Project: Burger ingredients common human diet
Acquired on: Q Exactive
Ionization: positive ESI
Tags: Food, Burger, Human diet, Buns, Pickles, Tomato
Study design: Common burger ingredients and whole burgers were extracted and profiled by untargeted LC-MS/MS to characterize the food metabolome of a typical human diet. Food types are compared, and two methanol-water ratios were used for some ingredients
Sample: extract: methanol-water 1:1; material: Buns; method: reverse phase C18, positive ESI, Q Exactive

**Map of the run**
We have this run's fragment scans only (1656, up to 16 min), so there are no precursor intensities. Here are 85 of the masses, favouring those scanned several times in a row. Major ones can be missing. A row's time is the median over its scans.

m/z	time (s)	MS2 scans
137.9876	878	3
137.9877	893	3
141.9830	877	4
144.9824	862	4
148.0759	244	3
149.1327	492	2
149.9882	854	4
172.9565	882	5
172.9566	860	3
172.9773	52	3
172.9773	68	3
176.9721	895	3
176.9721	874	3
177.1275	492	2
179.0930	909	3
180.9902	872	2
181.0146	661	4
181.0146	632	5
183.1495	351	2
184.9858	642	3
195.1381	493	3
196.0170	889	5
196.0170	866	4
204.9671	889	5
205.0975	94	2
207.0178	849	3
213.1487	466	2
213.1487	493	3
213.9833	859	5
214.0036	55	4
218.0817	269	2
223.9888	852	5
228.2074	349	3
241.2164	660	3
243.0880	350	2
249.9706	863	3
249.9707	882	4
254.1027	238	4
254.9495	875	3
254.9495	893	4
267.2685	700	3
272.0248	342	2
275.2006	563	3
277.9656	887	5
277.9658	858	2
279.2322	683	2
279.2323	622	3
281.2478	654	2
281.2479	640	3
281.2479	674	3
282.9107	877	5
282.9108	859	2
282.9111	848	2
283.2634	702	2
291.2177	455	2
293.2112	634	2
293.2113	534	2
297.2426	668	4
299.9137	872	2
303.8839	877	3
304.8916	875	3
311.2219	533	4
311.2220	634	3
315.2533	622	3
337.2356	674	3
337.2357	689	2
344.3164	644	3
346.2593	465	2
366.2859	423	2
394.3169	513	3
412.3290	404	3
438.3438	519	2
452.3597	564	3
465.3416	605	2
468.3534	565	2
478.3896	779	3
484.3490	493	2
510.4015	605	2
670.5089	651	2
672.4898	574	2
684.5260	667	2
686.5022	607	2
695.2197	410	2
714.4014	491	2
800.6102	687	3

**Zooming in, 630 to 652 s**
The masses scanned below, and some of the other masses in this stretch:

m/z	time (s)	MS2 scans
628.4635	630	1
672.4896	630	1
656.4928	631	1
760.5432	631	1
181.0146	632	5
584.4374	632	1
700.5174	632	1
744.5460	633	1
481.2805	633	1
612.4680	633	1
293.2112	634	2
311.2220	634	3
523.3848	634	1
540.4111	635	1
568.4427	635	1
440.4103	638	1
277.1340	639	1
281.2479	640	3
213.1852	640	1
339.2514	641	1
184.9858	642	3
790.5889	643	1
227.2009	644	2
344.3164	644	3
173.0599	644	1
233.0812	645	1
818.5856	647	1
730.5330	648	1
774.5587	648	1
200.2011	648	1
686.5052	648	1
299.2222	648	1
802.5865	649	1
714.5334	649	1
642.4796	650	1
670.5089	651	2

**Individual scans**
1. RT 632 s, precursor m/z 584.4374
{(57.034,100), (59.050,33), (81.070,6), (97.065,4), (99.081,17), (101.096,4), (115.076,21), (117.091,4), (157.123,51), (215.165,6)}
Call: Ion C29H62NO10+, likely [M+NH4]+ of C29H58O10; structure open. (p = 0.87).
Annotated peaks: 57.034 C3H5O+; 59.050 C3H7O+; 81.070 C6H9+; 99.081 C6H11O+; 101.096 C6H13O+; 115.076 C6H11O2+; 117.091 C6H13O2+; 157.123 C9H17O2+; 215.165 C12H23O3+
Ranked candidates for C29H58O10 [M+NH4]+: C=COC(C)COC(C)COC(C)COC(C)COC(C)COC(C)COC(C)COC(C)COC(C)CO (0.14); C=COCC(C)OCC(C)OCC(C)OCC(C)OCC(C)OCC(C)OCC(C)OCC(C)OCC(C)O (in silico) (0.03); none of these (0.83)

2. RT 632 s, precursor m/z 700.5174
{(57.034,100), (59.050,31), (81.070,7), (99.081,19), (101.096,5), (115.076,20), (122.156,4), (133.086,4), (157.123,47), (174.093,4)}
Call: Ion C35H74NO12+, likely [M+NH4]+ of C35H70O12; structure open. (p = 0.81).
Annotated peaks: 57.034 C3H5O+; 59.050 C3H7O+; 81.070 C6H9+; 99.081 C6H11O+; 101.096 C6H13O+; 115.076 C6H11O2+; 133.086 C6H13O3+; 157.123 C9H17O2+

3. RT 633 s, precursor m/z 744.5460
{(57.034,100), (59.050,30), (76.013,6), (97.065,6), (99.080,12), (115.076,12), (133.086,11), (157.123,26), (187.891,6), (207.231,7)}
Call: Tentative composition C37H78NO13+. (p = 0.66).
Annotated peaks: 57.034 C3H5O+; 59.050 C3H7O+; 97.065 C6H9O+; 99.080 C6H11O+; 115.076 C6H11O2+; 133.086 C6H13O3+; 157.123 C9H17O2+

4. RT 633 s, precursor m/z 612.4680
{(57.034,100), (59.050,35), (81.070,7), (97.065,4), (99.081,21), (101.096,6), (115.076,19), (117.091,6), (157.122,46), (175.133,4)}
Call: By mass alone: 157.122 C9H17O2+, 117.091 C6H13O2+, 115.076 C6H11O2+, 101.096 C6H13O+, 99.081 C6H11O+, 81.070 C6H9+, 59.050 C3H7O+, 57.034 C3H5O+. Candidate ion formulas, none certain: C31H66NO10+ 0.48. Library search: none.

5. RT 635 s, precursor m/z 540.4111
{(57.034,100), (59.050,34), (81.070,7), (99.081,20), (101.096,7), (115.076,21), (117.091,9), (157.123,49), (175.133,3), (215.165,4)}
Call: Ion C27H58NO9+, likely [M+NH4]+ of C27H54O9; structure open. (p = 0.90). Likely class: Organooxygen compounds.
Annotated peaks: 57.034 C3H5O+; 59.050 C3H7O+; 81.070 C6H9+; 99.081 C6H11O+; 101.096 C6H13O+; 115.076 C6H11O2+; 117.091 C6H13O2+; 157.123 C9H17O2+; 215.165 C12H23O3+
Ranked candidates for C27H54O9 [M+NH4]+: C=CCOCC(C)OCC(C)OCC(C)OCC(C)OCC(C)OCC(C)OCC(C)OCC(C)O (in silico) (0.19); C=CCOC(C)COC(C)COC(C)COC(C)COC(C)COC(C)COC(C)COC(C)CO (in silico) (0.03); none of these (0.78)

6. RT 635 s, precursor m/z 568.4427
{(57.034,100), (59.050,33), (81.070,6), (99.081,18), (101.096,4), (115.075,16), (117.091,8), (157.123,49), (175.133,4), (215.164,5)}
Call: Ion C29H62NO9+, likely [M+NH4]+ of C29H58O9; structure open. (p = 0.88).
Annotated peaks: 57.034 C3H5O+; 59.050 C3H7O+; 81.070 C6H9+; 99.081 C6H11O+; 101.096 C6H13O+; 115.075 C6H11O2+; 117.091 C6H13O2+; 157.123 C9H17O2+; 215.164 C12H23O3+

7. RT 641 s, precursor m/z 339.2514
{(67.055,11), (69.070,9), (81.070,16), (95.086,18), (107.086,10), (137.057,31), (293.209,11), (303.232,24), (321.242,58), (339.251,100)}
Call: Tentative composition C18H36NaO4+. This scan alone may not settle the call. (p = 0.67).
Annotated peaks: 67.055 C5H7+; 69.070 C5H9+; 81.070 C6H9+; 95.086 C7H11+; 107.086 C8H11+; 137.057 C6H10NaO2+; 293.209 C16H30NaO3+ (C2H6O lost); 339.251 C18H36NaO4+ (precursor)
Ranked candidates for C18H36O4 [M+Na]+: 9,10-Dihydroxystearic acid, CCCCCCCCC(O)C(O)CCCCCCCC(=O)O (0.14); none of these (0.86)

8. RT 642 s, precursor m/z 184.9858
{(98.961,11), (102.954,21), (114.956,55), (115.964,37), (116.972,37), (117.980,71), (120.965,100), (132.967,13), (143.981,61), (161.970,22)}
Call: Reads as inorganic or metal-containing ion. (p = 0.80)

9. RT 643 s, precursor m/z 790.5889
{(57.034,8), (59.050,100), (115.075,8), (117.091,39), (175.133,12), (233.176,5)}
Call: [M+NH4]+ of C39H80O14, probably CC(O)COC(C)COC(C)COC(C)COC(C)COC(C)COC(C)COC(C)COC(C)COC(C)COC(C)COC(C)COC(C)CO. (p = 0.77). Likely class: Organooxygen compounds.
Annotated peaks: 57.034 C3H5O+; 59.050 C3H7O+; 115.075 C6H11O2+; 117.091 C6H13O2+; 175.133 C9H19O3+; 233.176 C12H25O4+
Ranked candidates for C39H80O14 [M+NH4]+: CC(O)COC(C)COC(C)COC(C)COC(C)COC(C)COC(C)COC(C)COC(C)COC(C)COC(C)COC(C)COC(C)CO (0.77); none of these (0.23)

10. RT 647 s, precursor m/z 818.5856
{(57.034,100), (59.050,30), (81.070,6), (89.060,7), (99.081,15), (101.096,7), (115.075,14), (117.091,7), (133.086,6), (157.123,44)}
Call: Tentative composition C40H84NO15+. (p = 0.66).
Annotated peaks: 57.034 C3H5O+; 59.050 C3H7O+; 81.070 C6H9+; 89.060 C4H9O2+; 99.081 C6H11O+; 101.096 C6H13O+; 115.075 C6H11O2+; 117.091 C6H13O2+; 133.086 C6H13O3+; 157.123 C9H17O2+

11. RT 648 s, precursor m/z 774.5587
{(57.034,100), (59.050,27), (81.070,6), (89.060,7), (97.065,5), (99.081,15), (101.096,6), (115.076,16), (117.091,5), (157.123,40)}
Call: Tentative composition C38H80NO14+. (p = 0.68).
Annotated peaks: 57.034 C3H5O+; 59.050 C3H7O+; 81.070 C6H9+; 89.060 C4H9O2+; 97.065 C6H9O+; 99.081 C6H11O+; 101.096 C6H13O+; 115.076 C6H11O2+; 117.091 C6H13O2+; 157.123 C9H17O2+
Ranked candidates for C38H76O14 [M+NH4]+: C=CCOC(C)COC(C)COC(C)COC(C)COC(C)COC(C)COC(C)COC(C)COC(C)COCCOCCOCCOCCO (in silico) (0.10); C=CCOCC(C)OCC(C)OCC(C)OCC(C)OCC(C)OCC(C)OCC(C)OCC(C)OCC(C)OCCOCCOCCOCCO (in silico) (0.04); none of these (0.86)

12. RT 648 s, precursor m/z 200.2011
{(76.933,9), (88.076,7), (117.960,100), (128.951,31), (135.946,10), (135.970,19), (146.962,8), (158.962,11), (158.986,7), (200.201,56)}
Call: Tentative composition C12H26NO+. Some main peaks are unassigned, so the spectrum may be mixed.

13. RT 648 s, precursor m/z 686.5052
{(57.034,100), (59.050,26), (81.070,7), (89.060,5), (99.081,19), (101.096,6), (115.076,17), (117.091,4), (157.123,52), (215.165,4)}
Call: Ion C34H72NO12+, likely [M+NH4]+ of C34H68O12; structure open. (p = 0.86).
Annotated peaks: 57.034 C3H5O+; 59.050 C3H7O+; 81.070 C6H9+; 89.060 C4H9O2+; 99.081 C6H11O+; 101.096 C6H13O+; 115.076 C6H11O2+; 117.091 C6H13O2+; 157.123 C9H17O2+; 215.165 C12H23O3+

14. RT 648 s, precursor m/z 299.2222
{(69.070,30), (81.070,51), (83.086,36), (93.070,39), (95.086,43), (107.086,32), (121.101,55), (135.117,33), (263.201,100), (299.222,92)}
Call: The ion is C17H31O4+. (p = 1.00).
Annotated peaks: 69.070 C5H9+; 81.070 C6H9+; 83.086 C6H11+; 93.070 C7H9+; 95.086 C7H11+; 107.086 C8H11+; 121.101 C9H13+; 135.117 C10H15+; 263.201 C17H27O2+ (2 H2O lost); 299.222 C17H31O4+ (precursor)

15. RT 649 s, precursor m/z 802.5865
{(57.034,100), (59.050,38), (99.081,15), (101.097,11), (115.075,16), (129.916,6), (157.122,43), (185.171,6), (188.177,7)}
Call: Tentative composition C40H84NO14+. (p = 0.67).
Annotated peaks: 57.034 C3H5O+; 59.050 C3H7O+; 99.081 C6H11O+; 101.097 C6H13O+; 115.075 C6H11O2+; 157.122 C9H17O2+

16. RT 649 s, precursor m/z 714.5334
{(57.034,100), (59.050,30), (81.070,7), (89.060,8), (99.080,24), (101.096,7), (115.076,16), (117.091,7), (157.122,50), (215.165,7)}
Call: Tentative composition C36H76NO12+. (p = 0.57).
Annotated peaks: 57.034 C3H5O+; 59.050 C3H7O+; 81.070 C6H9+; 89.060 C4H9O2+; 99.080 C6H11O+; 101.096 C6H13O+; 115.076 C6H11O2+; 117.091 C6H13O2+; 157.122 C9H17O2+; 215.165 C12H23O3+
Ranked candidates for C36H72O12 [M+NH4]+: C=CCOCC(C)OCC(C)OCC(C)OCC(C)OCC(C)OCC(C)OCC(C)OCC(C)OCC(C)OCC(C)OCC(C)O (in silico) (0.14); none of these (0.86)

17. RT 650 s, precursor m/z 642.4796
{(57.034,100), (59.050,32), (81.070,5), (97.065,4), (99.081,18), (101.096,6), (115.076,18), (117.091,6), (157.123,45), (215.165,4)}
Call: Ion C32H68NO11+, likely [M+NH4]+ of C32H64O11; structure open. (p = 0.82). Likely class: Organooxygen compounds.
Annotated peaks: 57.034 C3H5O+; 59.050 C3H7O+; 81.070 C6H9+; 99.081 C6H11O+; 101.096 C6H13O+; 115.076 C6H11O2+; 117.091 C6H13O2+; 157.123 C9H17O2+
Ranked candidates for C32H64O11 [M+NH4]+: C=COC(C)COC(C)COC(C)COC(C)COC(C)COC(C)COC(C)COC(C)COC(C)COC(C)CO (0.23); C=CCOC(C)COC(C)COC(C)COC(C)COC(C)COC(C)COC(C)COC(C)COC(C)COCCO (in silico) (0.05); C=COCC(C)OCC(C)OCC(C)OCC(C)OCC(C)OCC(C)OCC(C)OCC(C)OCC(C)OCC(C)O (in silico) (0.04); none of these (0.68)

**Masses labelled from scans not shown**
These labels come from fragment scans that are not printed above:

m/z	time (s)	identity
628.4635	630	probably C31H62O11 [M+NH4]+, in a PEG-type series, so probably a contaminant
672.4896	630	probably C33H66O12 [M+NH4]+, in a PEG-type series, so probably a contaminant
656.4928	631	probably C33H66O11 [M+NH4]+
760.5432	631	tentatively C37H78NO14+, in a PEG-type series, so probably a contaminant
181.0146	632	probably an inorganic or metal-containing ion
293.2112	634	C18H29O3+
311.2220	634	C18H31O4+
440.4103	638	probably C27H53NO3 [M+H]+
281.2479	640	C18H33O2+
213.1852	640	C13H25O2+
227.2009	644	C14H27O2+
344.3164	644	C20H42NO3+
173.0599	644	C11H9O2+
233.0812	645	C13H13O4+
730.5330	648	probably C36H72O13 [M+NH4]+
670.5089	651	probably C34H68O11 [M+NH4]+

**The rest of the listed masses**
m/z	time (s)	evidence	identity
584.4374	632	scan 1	probably C29H58O10 [M+NH4]+, in a PEG-type series, so probably a contaminant
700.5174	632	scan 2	probably C35H70O12 [M+NH4]+
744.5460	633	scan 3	tentatively C37H78NO13+
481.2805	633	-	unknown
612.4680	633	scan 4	unknown
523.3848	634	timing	probably [M+H]+ of the molecule that gives 540.4111 (C27H54O9), in a PEG-type series, so probably a contaminant
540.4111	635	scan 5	probably C27H54O9 [M+NH4]+, in a PEG-type series, so probably a contaminant
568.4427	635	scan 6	probably C29H58O9 [M+NH4]+
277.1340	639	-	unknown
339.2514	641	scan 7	tentatively C18H36NaO4+
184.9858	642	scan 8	probably an inorganic or metal-containing ion
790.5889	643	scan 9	likely CC(O)COC(C)COC(C)COC(C)COC(C)COC(C)COC(C)COC(C)COC(C)COC(C)COC(C)COC(C)COC(C)CO, C39H80O14 [M+NH4]+, usually a lab contaminant
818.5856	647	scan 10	tentatively C40H84NO15+
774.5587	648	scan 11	tentatively C38H80NO14+
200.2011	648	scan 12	tentatively C12H26NO+ (the spectrum may be mixed)
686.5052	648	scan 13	probably C34H68O12 [M+NH4]+
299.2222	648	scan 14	C17H31O4+
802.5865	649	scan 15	tentatively C40H84NO14+
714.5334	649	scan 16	tentatively C36H76NO12+
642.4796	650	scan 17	probably C32H64O11 [M+NH4]+

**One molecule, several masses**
- At 635 s, 2 masses probably come from one molecule, C27H54O9, in a PEG-type series, so probably a contaminant: 540.4111 [M+NH4]+ and 523.3848 [M+H]+.